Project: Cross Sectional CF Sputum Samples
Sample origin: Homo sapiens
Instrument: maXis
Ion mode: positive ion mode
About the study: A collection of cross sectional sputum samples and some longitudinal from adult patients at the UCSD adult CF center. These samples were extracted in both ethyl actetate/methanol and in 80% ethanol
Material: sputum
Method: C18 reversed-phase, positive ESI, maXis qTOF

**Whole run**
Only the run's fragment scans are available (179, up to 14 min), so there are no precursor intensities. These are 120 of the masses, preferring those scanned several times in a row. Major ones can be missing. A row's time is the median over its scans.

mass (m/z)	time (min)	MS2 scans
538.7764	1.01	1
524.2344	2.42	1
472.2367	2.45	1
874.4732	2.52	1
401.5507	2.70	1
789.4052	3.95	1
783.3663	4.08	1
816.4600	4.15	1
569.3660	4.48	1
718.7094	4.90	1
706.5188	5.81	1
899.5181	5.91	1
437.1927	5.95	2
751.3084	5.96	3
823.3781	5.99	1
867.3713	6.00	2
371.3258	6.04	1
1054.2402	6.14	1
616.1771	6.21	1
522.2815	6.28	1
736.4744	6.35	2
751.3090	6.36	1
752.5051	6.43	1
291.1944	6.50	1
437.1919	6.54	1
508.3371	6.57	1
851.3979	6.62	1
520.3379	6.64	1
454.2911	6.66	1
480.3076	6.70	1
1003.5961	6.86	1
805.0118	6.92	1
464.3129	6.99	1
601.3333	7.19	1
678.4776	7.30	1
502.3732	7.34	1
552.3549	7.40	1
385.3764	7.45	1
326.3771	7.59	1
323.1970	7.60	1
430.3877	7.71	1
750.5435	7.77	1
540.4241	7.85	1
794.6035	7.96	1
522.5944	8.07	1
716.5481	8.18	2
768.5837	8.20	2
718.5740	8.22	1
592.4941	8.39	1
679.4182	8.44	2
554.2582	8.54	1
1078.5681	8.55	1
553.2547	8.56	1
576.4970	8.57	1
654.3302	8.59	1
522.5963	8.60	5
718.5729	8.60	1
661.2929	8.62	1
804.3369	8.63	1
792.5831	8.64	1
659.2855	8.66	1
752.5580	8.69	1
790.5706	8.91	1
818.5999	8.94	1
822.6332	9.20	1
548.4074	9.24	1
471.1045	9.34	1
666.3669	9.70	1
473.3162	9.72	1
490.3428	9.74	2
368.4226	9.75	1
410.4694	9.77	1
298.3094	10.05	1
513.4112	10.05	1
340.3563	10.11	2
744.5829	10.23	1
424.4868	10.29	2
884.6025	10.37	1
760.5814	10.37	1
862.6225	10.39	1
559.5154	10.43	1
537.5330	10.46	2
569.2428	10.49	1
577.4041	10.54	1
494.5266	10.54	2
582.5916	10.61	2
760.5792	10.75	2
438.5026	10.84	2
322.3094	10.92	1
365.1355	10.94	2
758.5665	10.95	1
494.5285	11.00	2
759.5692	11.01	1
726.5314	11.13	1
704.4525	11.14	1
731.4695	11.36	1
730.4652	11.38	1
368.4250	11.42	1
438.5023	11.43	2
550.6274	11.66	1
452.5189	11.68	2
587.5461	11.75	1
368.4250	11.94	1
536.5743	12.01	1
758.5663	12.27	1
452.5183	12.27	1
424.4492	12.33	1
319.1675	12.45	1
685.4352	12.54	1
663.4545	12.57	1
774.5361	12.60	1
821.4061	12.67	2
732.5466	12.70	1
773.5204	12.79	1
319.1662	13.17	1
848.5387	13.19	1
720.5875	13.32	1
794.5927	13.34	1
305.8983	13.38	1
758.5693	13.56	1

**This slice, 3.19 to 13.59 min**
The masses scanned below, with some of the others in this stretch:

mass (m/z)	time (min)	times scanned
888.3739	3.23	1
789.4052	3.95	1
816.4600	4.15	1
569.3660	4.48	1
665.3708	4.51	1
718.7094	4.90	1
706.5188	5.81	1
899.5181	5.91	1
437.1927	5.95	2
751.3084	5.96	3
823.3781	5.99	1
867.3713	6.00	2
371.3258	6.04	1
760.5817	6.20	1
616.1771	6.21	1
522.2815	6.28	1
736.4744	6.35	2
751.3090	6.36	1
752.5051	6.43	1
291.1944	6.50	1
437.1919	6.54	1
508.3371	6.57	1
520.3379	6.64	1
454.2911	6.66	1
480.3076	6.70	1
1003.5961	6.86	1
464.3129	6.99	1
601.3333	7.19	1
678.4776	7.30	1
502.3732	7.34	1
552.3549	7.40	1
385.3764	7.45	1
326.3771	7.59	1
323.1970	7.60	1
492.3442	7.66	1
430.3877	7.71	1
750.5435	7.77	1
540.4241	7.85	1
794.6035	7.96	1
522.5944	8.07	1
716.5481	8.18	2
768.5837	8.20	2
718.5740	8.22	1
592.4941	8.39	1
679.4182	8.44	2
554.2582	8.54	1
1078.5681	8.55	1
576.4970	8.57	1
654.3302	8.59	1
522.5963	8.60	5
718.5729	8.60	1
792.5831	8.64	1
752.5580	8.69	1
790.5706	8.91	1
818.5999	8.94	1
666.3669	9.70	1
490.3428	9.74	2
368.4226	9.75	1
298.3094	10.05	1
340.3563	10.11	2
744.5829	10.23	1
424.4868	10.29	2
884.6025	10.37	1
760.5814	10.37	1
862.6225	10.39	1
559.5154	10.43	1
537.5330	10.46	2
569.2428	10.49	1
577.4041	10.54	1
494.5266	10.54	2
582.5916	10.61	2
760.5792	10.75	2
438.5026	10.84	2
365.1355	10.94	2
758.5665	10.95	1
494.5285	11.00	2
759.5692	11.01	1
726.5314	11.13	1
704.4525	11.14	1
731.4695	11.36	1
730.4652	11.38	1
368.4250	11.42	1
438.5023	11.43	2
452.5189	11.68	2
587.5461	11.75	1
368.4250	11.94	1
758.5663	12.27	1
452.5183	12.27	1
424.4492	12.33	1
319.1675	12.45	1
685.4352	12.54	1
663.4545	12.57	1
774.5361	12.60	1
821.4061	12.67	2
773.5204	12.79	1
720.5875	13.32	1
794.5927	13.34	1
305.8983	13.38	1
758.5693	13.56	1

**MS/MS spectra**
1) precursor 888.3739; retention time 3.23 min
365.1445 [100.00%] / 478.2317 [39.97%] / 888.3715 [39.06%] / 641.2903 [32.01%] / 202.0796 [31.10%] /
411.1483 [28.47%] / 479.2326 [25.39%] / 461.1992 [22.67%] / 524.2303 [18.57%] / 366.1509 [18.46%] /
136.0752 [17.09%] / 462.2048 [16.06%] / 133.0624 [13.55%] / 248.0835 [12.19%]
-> Likely formula C39H53N9O15 ([M+H]+, ion C39H54N9O15+).
Structure candidates for C39H53N9O15 [M+H]+, most likely first: CC(C)CC(NC(=O)C(Cc1ccc(O)cc1)NC(=O)C(CC(N)=O)NC(=O)C(N)CO)C(=O)NC(Cc1ccc(O)cc1)C(=O)NC(CC(=O)O)C(=O)NC(CC(N)=O)C(=O)O (in silico) (15%) | none of these (85%)
Annotated peaks: m/z 133.0624 C7H7N3+• | m/z 136.0752 C8H10NO+ | m/z 888.3715 precursor

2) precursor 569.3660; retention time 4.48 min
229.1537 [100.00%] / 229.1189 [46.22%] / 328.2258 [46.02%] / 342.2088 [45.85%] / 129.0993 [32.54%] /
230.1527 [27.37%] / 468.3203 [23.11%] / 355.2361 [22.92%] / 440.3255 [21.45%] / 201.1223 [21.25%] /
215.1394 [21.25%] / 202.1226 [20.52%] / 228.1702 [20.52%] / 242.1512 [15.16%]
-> Tentative composition C27H49N6O7+. A better scan would help confirm this.
Annotated peaks: m/z 201.1223 C9H17N2O3+ | m/z 202.1226 C13H16NO+ | m/z 215.1394 C10H19N2O3+ | m/z 228.1702 C11H22N3O2+ | m/z 229.1537 C11H21N2O3+ | m/z 328.2258 C21H30NO2+

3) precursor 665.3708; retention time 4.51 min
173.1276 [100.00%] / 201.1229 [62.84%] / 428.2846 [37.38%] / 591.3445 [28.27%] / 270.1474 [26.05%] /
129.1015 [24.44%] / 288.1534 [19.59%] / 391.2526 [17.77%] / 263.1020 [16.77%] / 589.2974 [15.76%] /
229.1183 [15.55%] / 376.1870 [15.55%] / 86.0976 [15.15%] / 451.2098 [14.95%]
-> No annotation.

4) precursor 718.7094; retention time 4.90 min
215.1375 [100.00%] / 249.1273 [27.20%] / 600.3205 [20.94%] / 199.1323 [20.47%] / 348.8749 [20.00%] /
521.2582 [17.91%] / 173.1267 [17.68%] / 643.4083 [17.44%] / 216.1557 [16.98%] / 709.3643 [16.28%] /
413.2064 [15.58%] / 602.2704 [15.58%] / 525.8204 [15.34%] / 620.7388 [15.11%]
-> Unassigned.

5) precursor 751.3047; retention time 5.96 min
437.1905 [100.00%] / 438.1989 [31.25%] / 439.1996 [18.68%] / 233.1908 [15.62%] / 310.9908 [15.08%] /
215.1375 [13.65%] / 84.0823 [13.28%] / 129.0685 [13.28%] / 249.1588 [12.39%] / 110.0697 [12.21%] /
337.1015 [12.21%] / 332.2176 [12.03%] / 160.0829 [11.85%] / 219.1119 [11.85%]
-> Unassigned.

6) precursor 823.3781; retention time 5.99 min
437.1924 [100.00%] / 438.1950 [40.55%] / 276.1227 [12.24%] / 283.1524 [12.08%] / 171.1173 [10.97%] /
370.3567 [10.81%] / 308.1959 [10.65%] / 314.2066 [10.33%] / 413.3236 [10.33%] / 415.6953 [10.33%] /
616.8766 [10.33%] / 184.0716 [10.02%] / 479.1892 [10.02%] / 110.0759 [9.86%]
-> Fragments with one fitting formula: 171.1173 C13H15+.

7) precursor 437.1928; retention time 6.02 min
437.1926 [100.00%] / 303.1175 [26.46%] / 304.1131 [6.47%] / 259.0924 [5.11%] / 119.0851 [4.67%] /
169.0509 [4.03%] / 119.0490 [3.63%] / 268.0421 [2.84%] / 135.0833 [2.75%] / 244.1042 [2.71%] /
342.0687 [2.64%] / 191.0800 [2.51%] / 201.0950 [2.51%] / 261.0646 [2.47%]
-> Tentative composition C24H30NaO6+.

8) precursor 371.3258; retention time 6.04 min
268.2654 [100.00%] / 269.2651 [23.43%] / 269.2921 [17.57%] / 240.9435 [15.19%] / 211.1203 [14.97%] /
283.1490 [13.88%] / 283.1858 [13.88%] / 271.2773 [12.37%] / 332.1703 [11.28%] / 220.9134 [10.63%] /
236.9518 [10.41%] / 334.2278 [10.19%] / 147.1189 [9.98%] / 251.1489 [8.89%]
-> Tentative composition C21H43N2O3+. Much of the strong signal is not assigned to this ion.

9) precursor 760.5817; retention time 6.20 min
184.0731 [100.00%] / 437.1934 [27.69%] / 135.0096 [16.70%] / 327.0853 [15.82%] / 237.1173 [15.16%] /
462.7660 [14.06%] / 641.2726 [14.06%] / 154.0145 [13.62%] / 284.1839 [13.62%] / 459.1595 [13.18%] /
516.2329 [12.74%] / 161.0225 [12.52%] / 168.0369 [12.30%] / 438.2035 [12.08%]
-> Level 3: PC 34:1 | C42H82NO8P | [M+H]+. Sum composition; the individual chains are not resolved.
Annotated peaks: m/z 154.0145 C6H4NO4+ | m/z 161.0225 C9H5O3+ | m/z 184.0731 C5H15NO4P+ | m/z 284.1839 C15H26NO4+

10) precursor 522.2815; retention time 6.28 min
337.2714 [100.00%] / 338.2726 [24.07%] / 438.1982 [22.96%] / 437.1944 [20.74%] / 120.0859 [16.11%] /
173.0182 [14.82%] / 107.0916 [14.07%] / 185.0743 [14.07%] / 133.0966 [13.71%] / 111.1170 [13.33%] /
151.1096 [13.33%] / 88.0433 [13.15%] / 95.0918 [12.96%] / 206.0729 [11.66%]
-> A weak lead: LPS 18:2, C24H44NO9P, [M+H]+.
Annotated peaks: m/z 111.1170 C8H15+ | m/z 337.2714 C21H37O3+ | m/z 437.1944 C19H34O9P+

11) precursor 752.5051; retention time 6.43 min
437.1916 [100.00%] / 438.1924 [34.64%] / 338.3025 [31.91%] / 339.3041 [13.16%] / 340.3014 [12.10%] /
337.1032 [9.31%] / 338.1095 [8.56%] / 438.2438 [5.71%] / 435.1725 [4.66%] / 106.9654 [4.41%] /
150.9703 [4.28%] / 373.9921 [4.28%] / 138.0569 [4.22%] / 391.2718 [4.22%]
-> Formula candidates: C36H76NNaO11P+, score 0.09.

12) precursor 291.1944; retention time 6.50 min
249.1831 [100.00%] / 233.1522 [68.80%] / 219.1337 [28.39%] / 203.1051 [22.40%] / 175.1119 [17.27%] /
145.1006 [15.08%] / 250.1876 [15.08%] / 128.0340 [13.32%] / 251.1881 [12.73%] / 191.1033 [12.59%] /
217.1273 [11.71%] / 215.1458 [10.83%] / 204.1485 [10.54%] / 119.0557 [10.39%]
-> Tentative composition C18H27O3+.
Annotated peaks: m/z 145.1006 C11H13+ | m/z 175.1119 C12H15O+ | m/z 233.1522 C15H21O2+ | m/z 249.1831 C16H25O2+

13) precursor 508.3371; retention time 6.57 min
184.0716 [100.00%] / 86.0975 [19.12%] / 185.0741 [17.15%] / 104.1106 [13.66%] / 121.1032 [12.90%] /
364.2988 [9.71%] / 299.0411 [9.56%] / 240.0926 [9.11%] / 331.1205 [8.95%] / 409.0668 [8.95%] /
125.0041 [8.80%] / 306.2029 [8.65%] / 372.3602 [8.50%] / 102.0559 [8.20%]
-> Tentative composition C25H51NO7P+.

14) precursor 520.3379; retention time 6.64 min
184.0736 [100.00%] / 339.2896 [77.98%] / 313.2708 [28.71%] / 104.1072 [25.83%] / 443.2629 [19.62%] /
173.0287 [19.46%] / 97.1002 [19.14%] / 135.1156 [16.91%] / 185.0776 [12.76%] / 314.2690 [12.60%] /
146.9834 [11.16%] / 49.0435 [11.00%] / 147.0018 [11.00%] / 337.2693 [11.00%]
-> Tentative composition C26H51NO7P+. Likely class: Glycerophospholipids.
Annotated peaks: m/z 97.1002 C7H13+ | m/z 104.1072 C5H14NO+ | m/z 135.1156 C10H15+ | m/z 146.9834 C4H4O4P+ | m/z 184.0736 C5H15NO4P+ | m/z 314.2690 C18H36NO3+ | m/z 339.2896 C21H39O3+

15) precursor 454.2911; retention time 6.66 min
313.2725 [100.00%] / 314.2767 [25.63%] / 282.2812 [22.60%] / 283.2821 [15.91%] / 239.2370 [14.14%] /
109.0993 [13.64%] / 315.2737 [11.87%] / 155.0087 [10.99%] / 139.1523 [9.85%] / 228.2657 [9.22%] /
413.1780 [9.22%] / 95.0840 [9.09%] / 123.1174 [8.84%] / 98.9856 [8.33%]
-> Level 3: LPE 16:0 | C21H44NO7P | [M+H]+. The spectrum gives chain length, not branching or attachment site.
Annotated peaks: m/z 123.1174 C9H15+ | m/z 239.2370 C16H31O+ | m/z 313.2725 C19H37O3+

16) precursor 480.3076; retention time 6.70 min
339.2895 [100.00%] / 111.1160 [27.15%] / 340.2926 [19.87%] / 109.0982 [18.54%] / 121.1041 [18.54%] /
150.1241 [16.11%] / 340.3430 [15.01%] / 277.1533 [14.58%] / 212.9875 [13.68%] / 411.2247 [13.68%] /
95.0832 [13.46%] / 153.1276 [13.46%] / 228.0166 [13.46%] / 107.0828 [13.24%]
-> Fragments are those of a lysophosphatidylethanolamine. Mass fits LPE 18:1, C23H46NO7P, as [M+H]+. Double-bond position and branching are not determined.
Annotated peaks: m/z 111.1160 C8H15+ | m/z 153.1276 C10H17O+ | m/z 339.2895 C21H39O3+

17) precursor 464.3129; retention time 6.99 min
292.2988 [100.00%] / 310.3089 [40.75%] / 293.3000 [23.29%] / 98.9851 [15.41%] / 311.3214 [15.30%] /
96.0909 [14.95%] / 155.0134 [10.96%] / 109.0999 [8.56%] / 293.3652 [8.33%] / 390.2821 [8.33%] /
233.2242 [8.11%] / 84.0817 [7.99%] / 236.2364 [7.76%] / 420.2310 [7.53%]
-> Likely formula C23H46NO6P ([M+H]+, ion C23H47NO6P+). Likely class: Glycerophospholipids.
Annotated peaks: m/z 84.0817 C5H10N+ | m/z 98.9851 H4O4P+ | m/z 236.2364 C16H30N+ | m/z 292.2988 C20H38N+ | m/z 310.3089 C20H40NO+

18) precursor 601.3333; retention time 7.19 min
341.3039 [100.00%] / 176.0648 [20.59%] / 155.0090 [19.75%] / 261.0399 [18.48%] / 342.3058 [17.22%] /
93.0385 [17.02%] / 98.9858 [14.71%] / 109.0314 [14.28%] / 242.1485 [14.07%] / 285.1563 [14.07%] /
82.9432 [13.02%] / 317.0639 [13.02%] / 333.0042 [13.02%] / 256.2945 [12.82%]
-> A weak lead: LPI 18:0, C27H53O12P, [M+H]+.

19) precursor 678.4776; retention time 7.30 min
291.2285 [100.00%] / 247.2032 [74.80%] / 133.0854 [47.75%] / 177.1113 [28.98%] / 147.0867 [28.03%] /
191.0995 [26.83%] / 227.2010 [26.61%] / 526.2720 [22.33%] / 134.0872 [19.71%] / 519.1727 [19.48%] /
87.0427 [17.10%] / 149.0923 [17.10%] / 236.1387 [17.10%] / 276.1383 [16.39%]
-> Likely formula C35H64O11 ([M+NH4]+, ion C35H68NO11+).

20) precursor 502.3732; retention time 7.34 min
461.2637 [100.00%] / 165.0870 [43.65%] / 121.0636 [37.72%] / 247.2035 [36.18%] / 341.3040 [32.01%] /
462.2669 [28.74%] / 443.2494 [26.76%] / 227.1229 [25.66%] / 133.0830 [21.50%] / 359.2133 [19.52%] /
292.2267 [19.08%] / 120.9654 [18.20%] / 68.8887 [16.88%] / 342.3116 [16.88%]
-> Tentative composition C27H52NO7+. Much of the strong signal is not assigned to this ion.

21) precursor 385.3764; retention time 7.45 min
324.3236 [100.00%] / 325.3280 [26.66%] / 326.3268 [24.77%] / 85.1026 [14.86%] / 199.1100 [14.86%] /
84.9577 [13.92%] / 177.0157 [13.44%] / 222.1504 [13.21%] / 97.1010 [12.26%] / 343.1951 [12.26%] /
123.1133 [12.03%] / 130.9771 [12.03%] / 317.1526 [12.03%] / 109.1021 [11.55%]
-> Fragments with one fitting formula: 109.1021 C8H13+, 97.1010 C7H13+.

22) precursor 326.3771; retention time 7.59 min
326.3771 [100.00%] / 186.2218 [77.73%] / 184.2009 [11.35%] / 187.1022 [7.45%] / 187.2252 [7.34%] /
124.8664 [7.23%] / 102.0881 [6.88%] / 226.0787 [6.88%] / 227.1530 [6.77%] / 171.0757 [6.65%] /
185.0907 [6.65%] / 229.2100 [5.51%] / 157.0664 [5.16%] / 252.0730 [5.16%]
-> Tentatively Didecyl-dimethylammonium, CCCCCCCCCC[N+](C)(C)CCCCCCCCCC or a related isomer (C22H48N, [M]+). Likely class: Organonitrogen compounds.
Annotated peaks: m/z 186.2218 C12H28N+ | m/z 326.3771 precursor

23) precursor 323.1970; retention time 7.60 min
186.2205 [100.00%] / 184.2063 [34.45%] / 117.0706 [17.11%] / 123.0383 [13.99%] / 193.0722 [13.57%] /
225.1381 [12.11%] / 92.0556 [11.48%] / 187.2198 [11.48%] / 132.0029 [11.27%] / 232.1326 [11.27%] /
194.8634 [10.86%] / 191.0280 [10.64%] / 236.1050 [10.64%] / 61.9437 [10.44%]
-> Losses from the precursor: C3H9NO2 to 232.1326. Fragments with one fitting formula: 117.0706 C9H9+.

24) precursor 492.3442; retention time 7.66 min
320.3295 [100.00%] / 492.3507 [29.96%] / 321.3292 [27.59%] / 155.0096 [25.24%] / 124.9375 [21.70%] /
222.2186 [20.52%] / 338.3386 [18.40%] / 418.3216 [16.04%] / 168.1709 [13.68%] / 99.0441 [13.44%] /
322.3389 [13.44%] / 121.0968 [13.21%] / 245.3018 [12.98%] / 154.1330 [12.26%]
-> Tentative composition C25H51NO6P+.

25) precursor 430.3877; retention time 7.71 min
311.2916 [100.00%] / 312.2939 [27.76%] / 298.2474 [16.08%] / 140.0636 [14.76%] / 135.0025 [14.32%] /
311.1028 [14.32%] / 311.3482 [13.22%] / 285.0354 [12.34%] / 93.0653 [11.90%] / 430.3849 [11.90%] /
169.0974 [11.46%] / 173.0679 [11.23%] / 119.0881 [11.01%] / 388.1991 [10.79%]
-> Tentative composition C25H52NO4+. Much of the strong signal is not assigned to this ion.

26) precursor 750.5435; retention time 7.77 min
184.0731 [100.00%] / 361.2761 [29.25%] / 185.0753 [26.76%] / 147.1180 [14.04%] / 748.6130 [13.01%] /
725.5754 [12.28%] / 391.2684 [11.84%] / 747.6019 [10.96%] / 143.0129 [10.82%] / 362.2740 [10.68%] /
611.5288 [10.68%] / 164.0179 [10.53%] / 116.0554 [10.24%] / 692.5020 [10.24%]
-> Tentative composition C43H77NO7P+. Likely class: Glycerophospholipids.
Annotated peaks: m/z 184.0731 C5H15NO4P+ | m/z 692.5020 C40H71NO6P+

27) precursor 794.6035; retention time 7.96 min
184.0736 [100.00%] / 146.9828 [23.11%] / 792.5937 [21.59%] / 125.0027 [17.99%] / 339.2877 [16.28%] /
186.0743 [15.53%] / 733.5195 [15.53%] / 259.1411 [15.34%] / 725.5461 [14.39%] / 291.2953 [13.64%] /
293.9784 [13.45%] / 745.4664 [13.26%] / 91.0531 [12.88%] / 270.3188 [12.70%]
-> Likely the lipid PC O-38:5 (C46H84NO7P, [M+H]+).

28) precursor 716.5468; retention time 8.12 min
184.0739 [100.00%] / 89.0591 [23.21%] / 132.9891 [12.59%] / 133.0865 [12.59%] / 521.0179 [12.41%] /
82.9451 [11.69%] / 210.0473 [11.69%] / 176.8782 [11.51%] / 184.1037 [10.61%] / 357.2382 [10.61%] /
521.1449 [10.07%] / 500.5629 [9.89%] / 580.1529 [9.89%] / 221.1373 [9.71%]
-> Fragments with one fitting formula: 133.0865 C6H13O3+, 89.0591 C4H9O2+.

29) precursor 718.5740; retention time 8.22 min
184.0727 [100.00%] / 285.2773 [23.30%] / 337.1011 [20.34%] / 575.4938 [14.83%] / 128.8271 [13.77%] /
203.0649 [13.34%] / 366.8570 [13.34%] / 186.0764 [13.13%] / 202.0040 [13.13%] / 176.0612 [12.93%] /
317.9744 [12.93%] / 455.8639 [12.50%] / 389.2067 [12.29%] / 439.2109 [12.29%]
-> Level 3: PC O-32:1 | C40H80NO7P | [M+H]+. Only the total of carbons and double bonds is known.
Annotated peaks: m/z 184.0727 C5H15NO4P+ | m/z 285.2773 C18H37O2+ | m/z 389.2067 C19H34O6P+

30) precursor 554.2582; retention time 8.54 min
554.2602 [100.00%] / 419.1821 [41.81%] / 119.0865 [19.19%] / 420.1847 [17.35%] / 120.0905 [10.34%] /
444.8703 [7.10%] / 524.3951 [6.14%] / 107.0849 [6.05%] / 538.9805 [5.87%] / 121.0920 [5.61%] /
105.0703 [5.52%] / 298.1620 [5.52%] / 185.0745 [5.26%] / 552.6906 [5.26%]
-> Fragments with one fitting formula: 119.0865 C9H11+, 107.0849 C8H11+, 105.0703 C8H9+.

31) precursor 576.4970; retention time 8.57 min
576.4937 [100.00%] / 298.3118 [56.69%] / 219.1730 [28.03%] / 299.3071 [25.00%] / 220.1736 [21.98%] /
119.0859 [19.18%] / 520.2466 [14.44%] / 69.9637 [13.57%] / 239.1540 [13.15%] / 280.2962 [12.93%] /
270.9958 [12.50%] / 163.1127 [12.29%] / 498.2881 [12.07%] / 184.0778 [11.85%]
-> Fragments with one fitting formula: 163.1127 C11H15O+, 119.0859 C9H11+.

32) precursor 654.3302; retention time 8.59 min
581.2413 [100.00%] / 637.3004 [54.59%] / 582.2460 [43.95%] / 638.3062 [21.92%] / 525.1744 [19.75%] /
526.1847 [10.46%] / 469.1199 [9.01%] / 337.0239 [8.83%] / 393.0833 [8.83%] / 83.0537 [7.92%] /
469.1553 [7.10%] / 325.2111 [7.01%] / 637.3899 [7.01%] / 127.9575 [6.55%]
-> Tentative composition C33H54NO8P2+. This spectrum alone may not be enough to confirm it.

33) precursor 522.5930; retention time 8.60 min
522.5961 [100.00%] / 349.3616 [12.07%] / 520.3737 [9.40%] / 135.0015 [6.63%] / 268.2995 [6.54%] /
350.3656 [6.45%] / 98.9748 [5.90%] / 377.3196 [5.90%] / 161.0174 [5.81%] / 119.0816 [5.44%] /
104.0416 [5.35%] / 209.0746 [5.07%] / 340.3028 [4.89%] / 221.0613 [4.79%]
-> Tentative composition C36H76N+. A better scan would help confirm this.

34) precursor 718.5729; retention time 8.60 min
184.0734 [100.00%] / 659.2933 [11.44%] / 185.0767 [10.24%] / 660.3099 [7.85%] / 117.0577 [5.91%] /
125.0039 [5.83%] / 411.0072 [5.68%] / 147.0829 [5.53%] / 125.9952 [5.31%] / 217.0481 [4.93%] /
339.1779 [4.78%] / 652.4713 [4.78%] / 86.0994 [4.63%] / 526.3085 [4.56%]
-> ether phosphatidylcholine; PC O-32:1; C40H80NO7P; [M+H]+. Only the total of carbons and double bonds is known.
Annotated peaks: m/z 125.9952 CH5NO4P+ | m/z 184.0734 C5H15NO4P+

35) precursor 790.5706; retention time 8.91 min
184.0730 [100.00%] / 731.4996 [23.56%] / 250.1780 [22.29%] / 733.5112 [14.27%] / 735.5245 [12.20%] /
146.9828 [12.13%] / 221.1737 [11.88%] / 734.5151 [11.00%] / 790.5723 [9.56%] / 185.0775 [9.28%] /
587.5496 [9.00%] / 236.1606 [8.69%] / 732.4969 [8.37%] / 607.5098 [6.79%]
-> Tentative composition C46H81NO7P+. Likely class: Glycerophospholipids.
Annotated peaks: m/z 184.0730 C5H15NO4P+ | m/z 221.1737 C11H25O4+ | m/z 587.5496 C36H76O3P+ | m/z 731.4996 C43H72O7P+ | m/z 732.4969 C42H71NO7P+ | m/z 733.5112 C43H74O7P+ | m/z 734.5151 C42H73NO7P+ | m/z 735.5245 C42H74NO7P+•

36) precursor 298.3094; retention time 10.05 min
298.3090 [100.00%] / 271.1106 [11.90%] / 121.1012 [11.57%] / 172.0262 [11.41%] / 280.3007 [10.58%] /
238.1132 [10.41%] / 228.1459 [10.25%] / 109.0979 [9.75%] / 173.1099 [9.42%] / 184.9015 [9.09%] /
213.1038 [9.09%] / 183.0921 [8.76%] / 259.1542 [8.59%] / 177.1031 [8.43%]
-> Tentative composition C19H40NO+.

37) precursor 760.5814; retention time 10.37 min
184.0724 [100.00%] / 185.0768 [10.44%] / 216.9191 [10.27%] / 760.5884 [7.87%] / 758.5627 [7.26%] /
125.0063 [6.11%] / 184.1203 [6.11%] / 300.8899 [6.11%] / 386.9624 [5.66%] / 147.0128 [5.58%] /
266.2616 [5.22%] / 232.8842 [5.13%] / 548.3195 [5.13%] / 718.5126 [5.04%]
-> phosphatidylcholine; PC 34:1; C42H82NO8P; [M+H]+. Sum composition; the individual chains are not resolved.
Annotated peaks: m/z 184.0724 C5H15NO4P+ | m/z 760.5884 precursor

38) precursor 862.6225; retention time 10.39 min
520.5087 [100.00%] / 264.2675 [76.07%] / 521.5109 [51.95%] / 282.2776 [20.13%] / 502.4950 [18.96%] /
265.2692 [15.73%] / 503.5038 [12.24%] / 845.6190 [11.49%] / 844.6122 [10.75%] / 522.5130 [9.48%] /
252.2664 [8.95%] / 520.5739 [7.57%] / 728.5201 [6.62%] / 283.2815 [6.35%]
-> Level 3: C46H87NO13 | [M+H]+ | Hex2Cer 18:1;O2/16:0 or isomer. Compound class: dihexosylceramide.
Annotated peaks: m/z 264.2675 C18H34N+ | m/z 282.2776 C18H36NO+ | m/z 502.4950 C34H64NO+ | m/z 520.5087 C34H66NO2+ | m/z 844.6122 C46H86NO12+ | m/z 845.6190 C46H87NO12+•

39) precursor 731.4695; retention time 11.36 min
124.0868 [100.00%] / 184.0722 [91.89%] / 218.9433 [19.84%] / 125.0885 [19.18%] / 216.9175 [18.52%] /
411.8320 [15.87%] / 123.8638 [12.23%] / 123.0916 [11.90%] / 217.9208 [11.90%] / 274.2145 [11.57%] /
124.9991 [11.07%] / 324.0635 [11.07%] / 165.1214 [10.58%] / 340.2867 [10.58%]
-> Tentative composition C38H69NO10P+. The selected precursor is its M+1 isotope peak.

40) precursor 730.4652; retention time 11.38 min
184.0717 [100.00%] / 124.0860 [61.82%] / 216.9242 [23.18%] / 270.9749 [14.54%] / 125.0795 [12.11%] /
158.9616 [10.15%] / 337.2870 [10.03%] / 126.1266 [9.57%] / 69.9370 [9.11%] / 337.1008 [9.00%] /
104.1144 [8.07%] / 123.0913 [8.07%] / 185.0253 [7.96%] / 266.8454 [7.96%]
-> A weak lead: PS 32:3, C38H68NO10P, [M+H]+.
Annotated peaks: m/z 126.1266 C8H16N+

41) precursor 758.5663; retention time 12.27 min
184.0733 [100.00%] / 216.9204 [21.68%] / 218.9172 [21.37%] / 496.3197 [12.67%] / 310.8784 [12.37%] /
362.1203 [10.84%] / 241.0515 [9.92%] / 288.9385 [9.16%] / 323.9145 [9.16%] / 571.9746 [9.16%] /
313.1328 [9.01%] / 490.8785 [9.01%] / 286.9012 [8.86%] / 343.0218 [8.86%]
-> phosphatidylcholine; PC 34:2; C42H80NO8P; [M+H]+. Sum composition; the individual chains are not resolved.
Annotated peaks: m/z 184.0733 C5H15NO4P+

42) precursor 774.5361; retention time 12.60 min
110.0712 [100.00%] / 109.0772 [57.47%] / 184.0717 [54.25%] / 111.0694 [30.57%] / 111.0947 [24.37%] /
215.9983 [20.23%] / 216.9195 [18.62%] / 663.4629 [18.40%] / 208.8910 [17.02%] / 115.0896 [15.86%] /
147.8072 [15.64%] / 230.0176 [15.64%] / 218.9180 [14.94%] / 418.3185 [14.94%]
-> Unassigned.

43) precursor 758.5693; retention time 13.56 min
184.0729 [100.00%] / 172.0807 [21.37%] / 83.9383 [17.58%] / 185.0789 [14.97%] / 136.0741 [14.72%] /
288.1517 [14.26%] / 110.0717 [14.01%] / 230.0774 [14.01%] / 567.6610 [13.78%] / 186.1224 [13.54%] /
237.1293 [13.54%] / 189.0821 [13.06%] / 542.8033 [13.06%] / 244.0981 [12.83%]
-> Level 3: PC 34:2 | C42H80NO8P | [M+H]+. Only the total of carbons and double bonds is known.
Annotated peaks: m/z 184.0729 C5H15NO4P+ | m/z 230.0774 C6H17NO6P+ | m/z 244.0981 C14H14NO3+

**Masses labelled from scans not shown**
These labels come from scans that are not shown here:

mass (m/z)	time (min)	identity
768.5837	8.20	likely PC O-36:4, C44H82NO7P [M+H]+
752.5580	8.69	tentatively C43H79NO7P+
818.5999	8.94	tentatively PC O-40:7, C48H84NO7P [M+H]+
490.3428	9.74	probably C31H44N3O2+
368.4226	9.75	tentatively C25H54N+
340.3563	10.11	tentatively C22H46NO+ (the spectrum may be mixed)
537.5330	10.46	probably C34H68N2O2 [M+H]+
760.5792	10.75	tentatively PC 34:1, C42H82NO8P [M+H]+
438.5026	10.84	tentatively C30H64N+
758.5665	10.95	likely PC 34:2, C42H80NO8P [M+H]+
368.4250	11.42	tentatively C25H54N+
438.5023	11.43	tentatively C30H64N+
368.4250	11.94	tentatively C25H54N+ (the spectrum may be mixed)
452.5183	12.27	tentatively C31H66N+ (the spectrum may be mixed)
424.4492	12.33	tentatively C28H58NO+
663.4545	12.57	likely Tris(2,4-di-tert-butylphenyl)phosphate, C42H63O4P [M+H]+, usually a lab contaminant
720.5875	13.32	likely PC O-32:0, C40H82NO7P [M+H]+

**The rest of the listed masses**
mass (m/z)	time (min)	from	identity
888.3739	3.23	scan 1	probably C39H53N9O15 [M+H]+
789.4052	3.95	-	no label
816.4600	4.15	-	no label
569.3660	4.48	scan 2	tentatively C27H49N6O7+
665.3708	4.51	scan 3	no label
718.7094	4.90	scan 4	no label
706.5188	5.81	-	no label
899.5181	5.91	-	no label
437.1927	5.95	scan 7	tentatively C24H30NaO6+
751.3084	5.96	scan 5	no label
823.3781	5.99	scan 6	no label
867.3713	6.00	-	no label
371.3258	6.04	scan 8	tentatively C21H43N2O3+ (the spectrum may be mixed)
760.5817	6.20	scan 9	PC 34:1, C42H82NO8P [M+H]+
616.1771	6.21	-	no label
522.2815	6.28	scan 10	tentatively LPS 18:2, C24H44NO9P [M+H]+
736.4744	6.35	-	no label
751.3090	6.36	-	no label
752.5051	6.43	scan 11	no label
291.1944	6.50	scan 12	tentatively C18H27O3+
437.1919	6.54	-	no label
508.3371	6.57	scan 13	tentatively C25H51NO7P+
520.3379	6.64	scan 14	tentatively C26H51NO7P+
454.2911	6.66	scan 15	LPE 16:0, C21H44NO7P [M+H]+
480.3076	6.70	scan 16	LPE 18:1, C23H46NO7P [M+H]+
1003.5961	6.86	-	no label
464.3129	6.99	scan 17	probably C23H46NO6P [M+H]+
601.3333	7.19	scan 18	tentatively LPI 18:0, C27H53O12P [M+H]+
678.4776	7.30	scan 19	probably C35H64O11 [M+NH4]+
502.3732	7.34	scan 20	tentatively C27H52NO7+ (the spectrum may be mixed)
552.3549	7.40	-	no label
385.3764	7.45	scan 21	no label
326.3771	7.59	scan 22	tentatively Didecyl-dimethylammonium or an isomer, C22H48N [M]+, usually a lab contaminant
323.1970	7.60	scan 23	no label
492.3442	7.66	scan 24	tentatively C25H51NO6P+
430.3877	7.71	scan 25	tentatively C25H52NO4+ (the spectrum may be mixed)
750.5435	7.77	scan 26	tentatively C43H77NO7P+
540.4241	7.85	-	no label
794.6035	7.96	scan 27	likely PC O-38:5, C46H84NO7P [M+H]+
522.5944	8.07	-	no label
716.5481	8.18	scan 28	no label
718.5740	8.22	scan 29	PC O-32:1, C40H80NO7P [M+H]+
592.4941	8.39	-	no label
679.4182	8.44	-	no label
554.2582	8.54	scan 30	no label
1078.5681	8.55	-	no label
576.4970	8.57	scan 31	no label
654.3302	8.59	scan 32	tentatively C33H54NO8P2+
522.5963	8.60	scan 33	tentatively C36H76N+
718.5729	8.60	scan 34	PC O-32:1, C40H80NO7P [M+H]+
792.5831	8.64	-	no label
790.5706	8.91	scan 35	tentatively C46H81NO7P+
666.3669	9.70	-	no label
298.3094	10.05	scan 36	tentatively C19H40NO+
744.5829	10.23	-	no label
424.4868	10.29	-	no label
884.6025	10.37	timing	probably [M+Na]+ of the molecule that gives 862.6225 (tentatively Hex2Cer 18:1;O2/16:0 or an isomer)
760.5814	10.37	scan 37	PC 34:1, C42H82NO8P [M+H]+
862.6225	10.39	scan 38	tentatively Hex2Cer 18:1;O2/16:0 or an isomer, C46H87NO13 [M+H]+
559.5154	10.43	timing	probably [M+Na]+ of the molecule that gives 537.5330 (C34H68N2O2)
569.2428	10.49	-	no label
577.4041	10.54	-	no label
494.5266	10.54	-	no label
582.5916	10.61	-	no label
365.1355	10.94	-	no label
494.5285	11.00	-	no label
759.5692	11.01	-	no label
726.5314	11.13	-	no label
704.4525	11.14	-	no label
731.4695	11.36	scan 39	perhaps an isotope peak of C38H69NO10P+
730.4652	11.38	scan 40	tentatively PS 32:3, C38H68NO10P [M+H]+
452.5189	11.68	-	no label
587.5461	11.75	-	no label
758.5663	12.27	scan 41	PC 34:2, C42H80NO8P [M+H]+
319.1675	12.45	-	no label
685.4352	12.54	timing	probably [M+Na]+ of the molecule that gives 663.4545 (likely Tris(2,4-di-tert-butylphenyl)phosphate), usually a lab contaminant
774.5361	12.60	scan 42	no label
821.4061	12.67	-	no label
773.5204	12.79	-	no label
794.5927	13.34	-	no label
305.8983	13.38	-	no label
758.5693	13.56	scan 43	PC 34:2, C42H80NO8P [M+H]+

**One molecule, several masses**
- At 10.39 min, 2 masses probably come from one molecule, tentatively Hex2Cer 18:1;O2/16:0 or an isomer (C46H87NO13): 862.6225 [M+H]+ and 884.6025 [M+Na]+.
- At 10.46 min, 2 masses probably come from one molecule, C34H68N2O2: 537.5330 [M+H]+ and 559.5154 [M+Na]+.
- At 12.57 min, 2 masses probably come from one molecule, likely Tris(2,4-di-tert-butylphenyl)phosphate (C42H63O4P), usually a lab contaminant: 663.4545 [M+H]+ and 685.4352 [M+Na]+.